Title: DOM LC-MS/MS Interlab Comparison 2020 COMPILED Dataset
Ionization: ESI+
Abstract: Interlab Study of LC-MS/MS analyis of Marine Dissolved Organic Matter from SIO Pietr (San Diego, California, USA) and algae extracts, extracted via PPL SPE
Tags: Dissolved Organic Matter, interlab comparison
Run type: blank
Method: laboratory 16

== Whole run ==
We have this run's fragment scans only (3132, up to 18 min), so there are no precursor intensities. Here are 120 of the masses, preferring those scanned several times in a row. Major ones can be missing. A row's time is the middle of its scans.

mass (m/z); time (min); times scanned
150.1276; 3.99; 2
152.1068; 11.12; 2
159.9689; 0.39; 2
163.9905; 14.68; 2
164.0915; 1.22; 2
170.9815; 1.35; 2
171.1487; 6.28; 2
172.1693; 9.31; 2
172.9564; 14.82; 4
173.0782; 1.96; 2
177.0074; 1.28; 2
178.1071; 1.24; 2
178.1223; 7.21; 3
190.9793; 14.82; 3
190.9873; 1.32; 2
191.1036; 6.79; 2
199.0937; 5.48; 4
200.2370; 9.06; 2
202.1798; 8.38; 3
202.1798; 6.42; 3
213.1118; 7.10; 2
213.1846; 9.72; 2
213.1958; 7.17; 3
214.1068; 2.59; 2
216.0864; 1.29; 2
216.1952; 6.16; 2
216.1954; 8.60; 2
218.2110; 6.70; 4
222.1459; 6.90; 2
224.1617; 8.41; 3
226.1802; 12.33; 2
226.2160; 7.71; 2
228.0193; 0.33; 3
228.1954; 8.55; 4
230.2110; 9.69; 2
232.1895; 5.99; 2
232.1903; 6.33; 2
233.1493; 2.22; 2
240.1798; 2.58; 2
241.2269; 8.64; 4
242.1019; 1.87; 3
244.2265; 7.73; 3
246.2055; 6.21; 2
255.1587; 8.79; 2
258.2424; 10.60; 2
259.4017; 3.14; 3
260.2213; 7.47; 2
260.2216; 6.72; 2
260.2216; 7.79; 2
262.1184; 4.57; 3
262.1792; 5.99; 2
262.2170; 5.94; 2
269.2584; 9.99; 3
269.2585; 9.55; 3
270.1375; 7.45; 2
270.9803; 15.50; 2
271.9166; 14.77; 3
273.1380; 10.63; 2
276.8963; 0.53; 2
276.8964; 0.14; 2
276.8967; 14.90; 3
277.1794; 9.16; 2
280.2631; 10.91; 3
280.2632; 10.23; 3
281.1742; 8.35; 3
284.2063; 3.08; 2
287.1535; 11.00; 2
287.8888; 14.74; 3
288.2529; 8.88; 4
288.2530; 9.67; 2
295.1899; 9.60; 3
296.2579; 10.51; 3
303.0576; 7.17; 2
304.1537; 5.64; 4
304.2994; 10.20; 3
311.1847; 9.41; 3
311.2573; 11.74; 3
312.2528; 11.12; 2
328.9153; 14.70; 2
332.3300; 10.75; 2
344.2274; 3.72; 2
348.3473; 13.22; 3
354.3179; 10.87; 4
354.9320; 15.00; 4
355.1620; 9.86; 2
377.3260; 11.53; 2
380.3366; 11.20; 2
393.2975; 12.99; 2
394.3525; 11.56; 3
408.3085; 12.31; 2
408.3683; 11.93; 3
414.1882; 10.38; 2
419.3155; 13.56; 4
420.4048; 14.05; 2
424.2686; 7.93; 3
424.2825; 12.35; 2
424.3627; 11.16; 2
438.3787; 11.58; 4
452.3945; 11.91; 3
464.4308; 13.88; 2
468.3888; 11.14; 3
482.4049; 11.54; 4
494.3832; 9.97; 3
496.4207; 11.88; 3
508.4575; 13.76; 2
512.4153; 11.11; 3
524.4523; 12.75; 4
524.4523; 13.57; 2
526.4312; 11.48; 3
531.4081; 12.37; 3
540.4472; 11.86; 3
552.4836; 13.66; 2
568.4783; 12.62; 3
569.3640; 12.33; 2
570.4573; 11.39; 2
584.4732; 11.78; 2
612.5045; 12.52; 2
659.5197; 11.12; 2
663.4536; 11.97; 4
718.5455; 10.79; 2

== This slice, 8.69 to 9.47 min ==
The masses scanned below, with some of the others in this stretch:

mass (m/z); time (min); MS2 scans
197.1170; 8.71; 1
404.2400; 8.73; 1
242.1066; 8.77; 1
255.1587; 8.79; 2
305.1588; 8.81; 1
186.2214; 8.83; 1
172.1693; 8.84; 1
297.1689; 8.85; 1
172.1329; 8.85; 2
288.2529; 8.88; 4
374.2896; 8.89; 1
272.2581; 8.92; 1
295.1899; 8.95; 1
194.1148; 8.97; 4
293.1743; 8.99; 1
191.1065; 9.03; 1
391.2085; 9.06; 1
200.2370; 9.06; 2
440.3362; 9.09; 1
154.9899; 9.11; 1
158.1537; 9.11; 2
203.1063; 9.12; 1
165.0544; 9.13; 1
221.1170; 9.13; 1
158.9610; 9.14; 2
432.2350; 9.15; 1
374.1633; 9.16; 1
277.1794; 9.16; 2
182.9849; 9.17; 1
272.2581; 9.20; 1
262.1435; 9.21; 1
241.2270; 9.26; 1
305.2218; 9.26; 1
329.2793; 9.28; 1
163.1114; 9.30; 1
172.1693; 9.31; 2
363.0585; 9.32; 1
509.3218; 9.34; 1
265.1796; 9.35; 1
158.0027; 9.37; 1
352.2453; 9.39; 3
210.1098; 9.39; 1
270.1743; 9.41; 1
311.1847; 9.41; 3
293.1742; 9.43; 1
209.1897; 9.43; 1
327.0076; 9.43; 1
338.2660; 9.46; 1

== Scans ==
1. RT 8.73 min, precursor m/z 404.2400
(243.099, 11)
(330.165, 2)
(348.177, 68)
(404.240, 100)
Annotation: Best ion formula, uncertain: C21H35NNaO5+.
Peaks:
- 243.099: C13H16NaO3+
- 348.177: C17H27NNaO5+ (loss of C4H8)
- 404.240: C21H35NNaO5+ precursor
Chance of each structure for C21H35NO5 [M+Na]+:
- 0.12 CCC(=O)c1cn(C(CCC(OC)OC)CC(=O)OC(C)(C)C)cc1CC
- 0.88 none of these

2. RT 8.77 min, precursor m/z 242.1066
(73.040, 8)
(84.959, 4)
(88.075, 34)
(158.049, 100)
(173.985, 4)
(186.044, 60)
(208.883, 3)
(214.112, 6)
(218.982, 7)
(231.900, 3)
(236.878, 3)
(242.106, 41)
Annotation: Losses from the precursor: C4H8 to 186.044.

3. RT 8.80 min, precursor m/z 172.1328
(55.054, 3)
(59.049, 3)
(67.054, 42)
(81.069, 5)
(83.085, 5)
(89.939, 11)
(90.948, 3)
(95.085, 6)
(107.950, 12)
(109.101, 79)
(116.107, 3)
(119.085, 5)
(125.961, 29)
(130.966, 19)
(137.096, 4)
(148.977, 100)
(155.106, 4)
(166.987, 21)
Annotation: Ion C9H18NO2+, likely [M+NH4]+ of C9H14O2; structure open. Some main peaks are unassigned, so the spectrum may be mixed.

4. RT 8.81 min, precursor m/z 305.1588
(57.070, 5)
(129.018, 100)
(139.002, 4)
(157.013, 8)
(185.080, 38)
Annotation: Tentatively 5-butoxy-3-butoxycarbonyl-3-hydroxy-5-oxopentanoic acid, CCCCOC(=O)CC(O)(CC(=O)O)C(=O)OCCCC or a related isomer (C14H24O7, [M+H]+).
Peaks:
- 57.070: C4H9+
- 129.018: C5H5O4+
- 157.013: C6H5O5+
- 185.080: C9H13O4+
Chance of each structure for C14H24O7 [M+H]+:
- 0.19 5-butoxy-3-butoxycarbonyl-3-hydroxy-5-oxopentanoic acid, CCCCOC(=O)CC(O)(CC(=O)O)C(=O)OCCCC
- 0.19 1,3-Dibutyl citrate, CCCCOC(=O)CC(O)(CC(=O)OCCCC)C(=O)O
- 0.03 CCCCOC(=O)CC(O)(CC(=O)OCC)C(=O)OCC
- 0.59 none of these

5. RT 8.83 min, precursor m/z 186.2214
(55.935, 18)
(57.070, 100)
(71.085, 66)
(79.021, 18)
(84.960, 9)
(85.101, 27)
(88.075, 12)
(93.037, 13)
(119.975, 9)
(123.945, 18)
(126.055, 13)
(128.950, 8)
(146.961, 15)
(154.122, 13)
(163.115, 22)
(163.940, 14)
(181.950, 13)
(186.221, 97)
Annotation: Ion formula C12H28N+; adduct and structure open.
Peaks:
- 57.070: C4H9+
- 71.085: C5H11+
- 85.101: C6H13+
- 186.221: C12H28N+ precursor

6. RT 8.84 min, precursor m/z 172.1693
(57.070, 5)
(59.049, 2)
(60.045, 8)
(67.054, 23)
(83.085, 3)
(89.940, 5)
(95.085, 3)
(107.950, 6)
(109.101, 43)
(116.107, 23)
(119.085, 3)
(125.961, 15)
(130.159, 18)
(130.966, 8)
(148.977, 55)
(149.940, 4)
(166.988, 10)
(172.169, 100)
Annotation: Ion C10H22NO+, likely [M+H]+ of C10H21NO; structure open.
Peaks:
- 57.070: C4H9+
- 59.049: C3H7O+
- 60.045: C2H6NO+
- 67.054: C5H7+
- 83.085: C6H11+ (loss of C4H11NO)
- 95.085: C7H11+
- 109.101: C8H13+
- 116.107: C6H14NO+ (loss of C4H8)
- 130.159: C8H20N+ (loss of C2H2O)
- 172.169: C10H22NO+ precursor

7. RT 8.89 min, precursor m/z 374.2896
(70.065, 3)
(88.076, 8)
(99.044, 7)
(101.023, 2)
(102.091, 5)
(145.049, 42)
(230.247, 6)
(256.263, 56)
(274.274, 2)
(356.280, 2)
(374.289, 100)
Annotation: Best ion formula, uncertain: C20H40NO5+.
Peaks:
- 70.065: C4H8N+
- 88.076: C4H10NO+
- 99.044: C5H7O2+
- 101.023: C4H5O3+
- 102.091: C5H12NO+
- 145.049: C6H9O4+
- 230.247: C14H32NO+
- 256.263: C16H34NO+
- 274.274: C16H36NO2+
- 356.280: C20H38NO4+ (loss of H2O)
- 374.289: C20H40NO5+ precursor
Chance of each structure for C20H39NO5 [M+H]+:
- 0.13 CCCCCCCCCCCCN(CCO)CCOC(=O)CCC(=O)O (in silico)
- 0.87 none of these

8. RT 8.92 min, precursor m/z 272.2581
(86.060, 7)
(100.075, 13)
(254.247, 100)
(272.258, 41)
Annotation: Ion C16H34NO2+, likely [M+H]+ of C16H33NO2; structure open.
Peaks:
- 86.060: C4H8NO+
- 100.075: C5H10NO+
- 254.247: C16H32NO+ (loss of H2O)
- 272.258: C16H34NO2+ precursor
Chance of each structure for C16H33NO2 [M+H]+:
- 0.11 CCCCCCCCCCCCN1CCOC(O)C1 (in silico)
- 0.89 none of these

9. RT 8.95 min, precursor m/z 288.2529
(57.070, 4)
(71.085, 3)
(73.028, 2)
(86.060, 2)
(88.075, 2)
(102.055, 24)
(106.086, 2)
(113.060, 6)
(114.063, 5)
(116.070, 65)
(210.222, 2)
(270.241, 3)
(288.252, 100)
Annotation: [M+H]+ of C16H33NO3; probably 2-(dodecylamino)-3-hydroxybutanoic acid, CCCCCCCCCCCCNC(C(=O)O)C(C)O or a near isomer.
Peaks:
- 57.070: C4H9+
- 71.085: C5H11+
- 102.055: C4H8NO2+
- 113.060: C6H9O2+
- 116.070: C5H10NO2+
- 270.241: C16H32NO2+ (loss of H2O)
- 288.252: C16H34NO3+ precursor
Chance of each structure for C16H33NO3 [M+H]+:
- 0.34 2-(dodecylamino)-3-hydroxybutanoic acid, CCCCCCCCCCCCNC(C(=O)O)C(C)O
- 0.06 3-[2-hydroxydodecyl(methyl)amino]propanoic acid, CCCCCCCCCCC(O)CN(C)CCC(=O)O
- 0.60 none of these

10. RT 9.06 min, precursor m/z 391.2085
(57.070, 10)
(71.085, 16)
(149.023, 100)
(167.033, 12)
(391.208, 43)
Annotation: Tentative formulas, best first: C20H32NaO6+, score 0.29. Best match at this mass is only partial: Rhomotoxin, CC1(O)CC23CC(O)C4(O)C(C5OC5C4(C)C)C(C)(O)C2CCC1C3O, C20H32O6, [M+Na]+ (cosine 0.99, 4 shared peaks).

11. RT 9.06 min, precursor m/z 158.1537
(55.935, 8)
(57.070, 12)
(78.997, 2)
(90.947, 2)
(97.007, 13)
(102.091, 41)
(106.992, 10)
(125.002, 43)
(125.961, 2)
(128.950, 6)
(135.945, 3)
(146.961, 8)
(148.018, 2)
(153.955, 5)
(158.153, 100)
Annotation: Ion C9H20NO+, likely [M+H]+ of C9H19NO; structure open.

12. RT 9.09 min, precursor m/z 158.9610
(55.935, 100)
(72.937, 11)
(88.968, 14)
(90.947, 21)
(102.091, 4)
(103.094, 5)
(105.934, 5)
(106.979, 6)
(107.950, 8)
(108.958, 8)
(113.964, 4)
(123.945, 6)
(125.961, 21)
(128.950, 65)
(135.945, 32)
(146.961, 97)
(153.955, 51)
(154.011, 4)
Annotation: Reads as inorganic or metal-containing ion.

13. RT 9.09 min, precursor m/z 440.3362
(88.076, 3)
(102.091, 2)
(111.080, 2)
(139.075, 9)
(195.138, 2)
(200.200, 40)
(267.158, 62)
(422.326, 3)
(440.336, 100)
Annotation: Ion formula C25H46NO5+; adduct and structure open.
Peaks:
- 88.076: C4H10NO+
- 139.075: C8H11O2+
- 200.200: C12H26NO+
- 267.158: C15H23O4+
- 422.326: C25H44NO4+ (loss of H2O)
- 440.336: C25H46NO5+ precursor

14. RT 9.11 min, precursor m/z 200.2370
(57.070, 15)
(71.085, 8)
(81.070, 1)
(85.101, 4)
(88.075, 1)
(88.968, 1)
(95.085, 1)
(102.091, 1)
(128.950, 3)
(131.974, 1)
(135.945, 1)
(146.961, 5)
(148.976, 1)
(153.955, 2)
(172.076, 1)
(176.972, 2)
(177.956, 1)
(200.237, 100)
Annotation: Ion formula C13H30N+; adduct and structure open.
Peaks:
- 57.070: C4H9+
- 71.085: C5H11+
- 85.101: C6H13+
- 200.237: C13H30N+ precursor

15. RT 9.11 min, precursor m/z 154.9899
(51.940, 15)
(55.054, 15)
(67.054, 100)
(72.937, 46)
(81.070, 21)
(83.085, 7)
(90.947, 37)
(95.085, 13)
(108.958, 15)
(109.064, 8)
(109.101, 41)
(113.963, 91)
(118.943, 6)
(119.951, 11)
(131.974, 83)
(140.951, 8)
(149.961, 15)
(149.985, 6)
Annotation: Reads as iron adduct ion (FeC4H7N2O+).

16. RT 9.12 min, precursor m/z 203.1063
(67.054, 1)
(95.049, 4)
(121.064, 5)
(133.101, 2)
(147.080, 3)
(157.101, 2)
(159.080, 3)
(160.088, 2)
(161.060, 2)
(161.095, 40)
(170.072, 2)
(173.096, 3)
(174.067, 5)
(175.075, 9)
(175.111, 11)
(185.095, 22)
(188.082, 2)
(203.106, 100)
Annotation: Ion formula C13H15O2+; adduct and structure open.
Peaks:
- 95.049: C6H7O+
- 121.064: C8H9O+ (loss of C5H6O)
- 133.101: C10H13+ (loss of C3H2O2)
- 147.080: C10H11O+ (loss of C3H4O)
- 157.101: C12H13+ (loss of CH2O2)
- 159.080: C11H11O+ (loss of C2H4O)
- 161.060: C10H9O2+ (loss of C3H6)
- 161.095: C11H13O+ (loss of C2H2O)
- 173.096: C12H13O+ (loss of CH2O)
- 174.067: C11H10O2+•
- 175.075: C11H11O2+ (loss of C2H4)
- 175.111: C12H15O+ (loss of CO)
- 185.095: C13H13O+ (loss of H2O)
- 203.106: C13H15O2+ precursor

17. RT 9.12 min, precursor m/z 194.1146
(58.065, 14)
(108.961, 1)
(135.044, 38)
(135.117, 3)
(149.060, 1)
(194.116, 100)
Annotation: Unassigned.

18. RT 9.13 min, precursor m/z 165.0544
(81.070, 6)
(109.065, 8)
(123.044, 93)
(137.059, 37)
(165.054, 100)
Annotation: Ion formula C9H9O3+; adduct and structure open.
Peaks:
- 81.070: C6H9+ (loss of C3O3)
- 109.065: C7H9O+ (loss of C2O2)
- 123.044: C7H7O2+ (loss of C2H2O)
- 137.059: C8H9O2+ (loss of CO)
- 165.054: C9H9O3+ precursor

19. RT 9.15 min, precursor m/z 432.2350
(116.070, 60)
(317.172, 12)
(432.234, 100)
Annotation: Tentative formulas, best first: C22H35NNaO6+, score 0.24.

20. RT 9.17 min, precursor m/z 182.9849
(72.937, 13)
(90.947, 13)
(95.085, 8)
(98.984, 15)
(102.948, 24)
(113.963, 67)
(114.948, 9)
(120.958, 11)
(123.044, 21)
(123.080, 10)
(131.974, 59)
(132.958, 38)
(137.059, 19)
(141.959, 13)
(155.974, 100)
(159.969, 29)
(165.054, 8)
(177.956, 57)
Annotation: Reads as inorganic or metal-containing ion.

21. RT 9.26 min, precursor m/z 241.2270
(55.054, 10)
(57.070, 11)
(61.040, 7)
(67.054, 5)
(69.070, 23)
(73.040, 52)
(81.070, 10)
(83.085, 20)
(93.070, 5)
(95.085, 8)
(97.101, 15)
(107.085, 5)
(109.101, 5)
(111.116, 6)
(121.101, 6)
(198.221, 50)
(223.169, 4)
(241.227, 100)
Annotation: Ion C14H29N2O+, likely [M+H]+ of C14H28N2O; structure open.
Peaks:
- 55.054: C4H7+
- 57.070: C4H9+
- 67.054: C5H7+
- 69.070: C5H9+
- 73.040: C2H5N2O+
- 81.070: C6H9+
- 83.085: C6H11+
- 93.070: C7H9+
- 95.085: C7H11+
- 97.101: C7H13+
- 107.085: C8H11+
- 109.101: C8H13+
- 111.116: C8H15+
- 121.101: C9H13+
- 198.221: C13H28N+ (loss of HNCO)
- 241.227: C14H29N2O+ precursor
Chance of each structure for C14H28N2O [M+H]+:
- 0.08 5,5-dipentyl-1,3-diazinan-2-one, CCCCCC1(CCCCC)CNC(=O)NC1
- 0.08 4-undecylimidazolidin-2-one, CCCCCCCCCCCC1CNC(=O)N1
- 0.84 none of these

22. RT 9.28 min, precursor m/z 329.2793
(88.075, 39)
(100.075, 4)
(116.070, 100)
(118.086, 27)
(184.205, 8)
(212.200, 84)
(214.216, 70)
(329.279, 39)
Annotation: Ion formula C18H37N2O3+; adduct and structure open.
Peaks:
- 88.075: C4H10NO+
- 100.075: C5H10NO+
- 116.070: C5H10NO2+
- 118.086: C5H12NO2+
- 184.205: C12H26N+
- 212.200: C13H26NO+
- 214.216: C13H28NO+
- 329.279: C18H37N2O3+ precursor

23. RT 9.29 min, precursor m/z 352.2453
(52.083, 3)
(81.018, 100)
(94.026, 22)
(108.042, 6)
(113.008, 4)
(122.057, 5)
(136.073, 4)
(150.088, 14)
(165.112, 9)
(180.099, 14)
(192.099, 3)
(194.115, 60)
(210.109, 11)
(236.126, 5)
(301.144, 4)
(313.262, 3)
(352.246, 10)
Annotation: Ion C18H35NNaO4+, likely [M+Na]+ of C18H35NO4; structure open.
Peaks:
- 94.026: C3H5NNaO+
- 108.042: C4H7NNaO+
- 122.057: C5H9NNaO+
- 150.088: C7H13NNaO+
- 165.112: C7H17O4+
- 180.099: C8H15NNaO2+
- 194.115: C9H17NNaO2+
- 210.109: C9H17NNaO3+
- 236.126: C11H19NNaO3+
- 352.246: C18H35NNaO4+ precursor
Chance of each structure for C18H35NO4 [M+Na]+:
- 0.19 CCCCCCCCC1OOC(CCCCCCCC(N)=O)O1 (in silico)
- 0.81 none of these

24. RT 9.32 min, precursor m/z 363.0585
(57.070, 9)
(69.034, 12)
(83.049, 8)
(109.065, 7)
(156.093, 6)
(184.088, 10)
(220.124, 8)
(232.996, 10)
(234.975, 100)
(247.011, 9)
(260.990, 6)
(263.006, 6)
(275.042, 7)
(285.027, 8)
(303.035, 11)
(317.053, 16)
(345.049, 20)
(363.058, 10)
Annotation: Ion C18H20BrO3+, likely [M+H]+ of C18H19BrO3; structure open.
Peaks:
- 57.070: C4H9+
- 69.034: C4H5O+
- 83.049: C5H7O+
- 109.065: C7H9O+
- 184.088: C13H12O+•
- 232.996: C12H10Br+
- 234.975: C11H8BrO+
- 247.011: C13H12Br+
- 260.990: C13H10BrO+
- 263.006: C13H12BrO+
- 275.042: C15H16Br+ (loss of C3H4O3)
- 285.027: C16H14Br+ (loss of C2H6O3)
- 317.053: C17H18BrO+ (loss of CH2O2)
- 345.049: C18H18BrO2+ (loss of H2O)
- 363.058: C18H20BrO3+ precursor

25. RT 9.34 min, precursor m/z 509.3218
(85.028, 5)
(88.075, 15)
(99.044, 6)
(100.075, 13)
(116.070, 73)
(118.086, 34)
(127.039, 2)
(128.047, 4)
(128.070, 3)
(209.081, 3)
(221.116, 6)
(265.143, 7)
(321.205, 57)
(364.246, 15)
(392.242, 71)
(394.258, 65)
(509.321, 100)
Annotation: Tentative formulas, best first: C27H45N2O7+, score 0.55. If C27H45N2O7+: peaks explained: 394.258 C22H36NO5+, 392.242 C22H34NO5+, 364.246 C21H34NO4+, 321.205 C19H29O4+, 265.143 C15H21O4+, 221.116 C13H17O3+, 128.070 C6H10NO2+, 118.086 C5H12NO2+, 116.070 C5H10NO2+, 100.075 C5H10NO+, 99.044 C5H7O2+, 88.075 C4H10NO+, 85.028 C4H5O2+.

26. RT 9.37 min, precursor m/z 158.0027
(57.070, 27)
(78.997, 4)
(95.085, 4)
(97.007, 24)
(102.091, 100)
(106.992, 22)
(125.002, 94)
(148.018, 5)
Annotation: Unassigned.

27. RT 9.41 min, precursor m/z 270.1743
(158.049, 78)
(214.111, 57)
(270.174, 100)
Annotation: Ion C12H24N5S+, likely [M+H]+ of C12H23N5S; structure open. Class: Triazines.
Peaks:
- 214.111: C8H16N5S+ (loss of C4H8)
- 270.174: C12H24N5S+ precursor
Chance of each structure for C12H23N5S [M+H]+:
- 0.45 CSc1nc(NC(C)(C)C)nc(NC(C)(C)C)n1
- 0.55 none of these

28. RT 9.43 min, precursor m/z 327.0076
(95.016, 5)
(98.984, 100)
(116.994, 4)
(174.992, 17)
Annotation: Best ion formula, uncertain: C9H19Cl3O4P+.

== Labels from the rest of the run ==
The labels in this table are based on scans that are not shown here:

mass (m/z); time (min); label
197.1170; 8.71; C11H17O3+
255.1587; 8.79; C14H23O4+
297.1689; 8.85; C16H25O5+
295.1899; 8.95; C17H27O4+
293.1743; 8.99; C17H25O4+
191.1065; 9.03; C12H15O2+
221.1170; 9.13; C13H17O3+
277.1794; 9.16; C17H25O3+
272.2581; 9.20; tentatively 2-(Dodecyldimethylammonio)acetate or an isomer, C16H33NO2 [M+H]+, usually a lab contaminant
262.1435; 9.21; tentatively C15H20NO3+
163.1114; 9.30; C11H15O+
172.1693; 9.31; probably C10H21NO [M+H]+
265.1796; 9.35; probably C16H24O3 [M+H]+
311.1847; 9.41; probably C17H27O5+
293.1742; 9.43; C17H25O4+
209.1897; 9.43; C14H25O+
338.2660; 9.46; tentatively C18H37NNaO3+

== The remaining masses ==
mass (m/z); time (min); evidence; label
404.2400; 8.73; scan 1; tentatively C21H35NNaO5+
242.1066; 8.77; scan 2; unknown
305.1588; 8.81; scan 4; tentatively 5-butoxy-3-butoxycarbonyl-3-hydroxy-5-oxopentanoic acid or an isomer, C14H24O7 [M+H]+
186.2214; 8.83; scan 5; C12H28N+
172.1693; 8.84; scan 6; probably C10H21NO [M+H]+
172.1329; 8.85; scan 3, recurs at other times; probably C9H14O2 [M+NH4]+ (the spectrum may be mixed) (perhaps background, or a peak's tail)
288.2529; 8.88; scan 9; likely 2-(dodecylamino)-3-hydroxybutanoic acid or an isomer, C16H33NO3 [M+H]+
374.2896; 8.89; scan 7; tentatively C20H40NO5+
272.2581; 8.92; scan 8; probably C16H33NO2 [M+H]+
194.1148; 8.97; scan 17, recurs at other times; unknown (perhaps background, or a peak's tail)
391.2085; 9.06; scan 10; unknown
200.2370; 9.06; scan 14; C13H30N+
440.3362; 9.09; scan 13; C25H46NO5+
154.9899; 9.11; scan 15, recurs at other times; probably an iron adduct ion (perhaps background, or a peak's tail)
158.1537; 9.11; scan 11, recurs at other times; probably C9H19NO [M+H]+ (perhaps background, or a peak's tail)
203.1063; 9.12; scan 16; C13H15O2+
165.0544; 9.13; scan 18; C9H9O3+
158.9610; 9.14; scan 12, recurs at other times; probably an inorganic or metal-containing ion (perhaps background, or a peak's tail)
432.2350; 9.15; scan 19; unknown
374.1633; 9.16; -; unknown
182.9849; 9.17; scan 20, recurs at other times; probably an inorganic or metal-containing ion (perhaps background, or a peak's tail)
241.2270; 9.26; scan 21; probably C14H28N2O [M+H]+
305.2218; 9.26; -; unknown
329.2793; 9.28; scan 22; C18H37N2O3+
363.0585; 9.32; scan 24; probably C18H19BrO3 [M+H]+
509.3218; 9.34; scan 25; unknown
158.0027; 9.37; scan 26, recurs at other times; unknown (perhaps background, or a peak's tail)
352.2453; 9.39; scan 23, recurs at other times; probably C18H35NO4 [M+Na]+ (perhaps background, or a peak's tail)
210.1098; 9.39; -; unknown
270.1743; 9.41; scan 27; probably C12H23N5S [M+H]+
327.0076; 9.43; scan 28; tentatively C9H19Cl3O4P+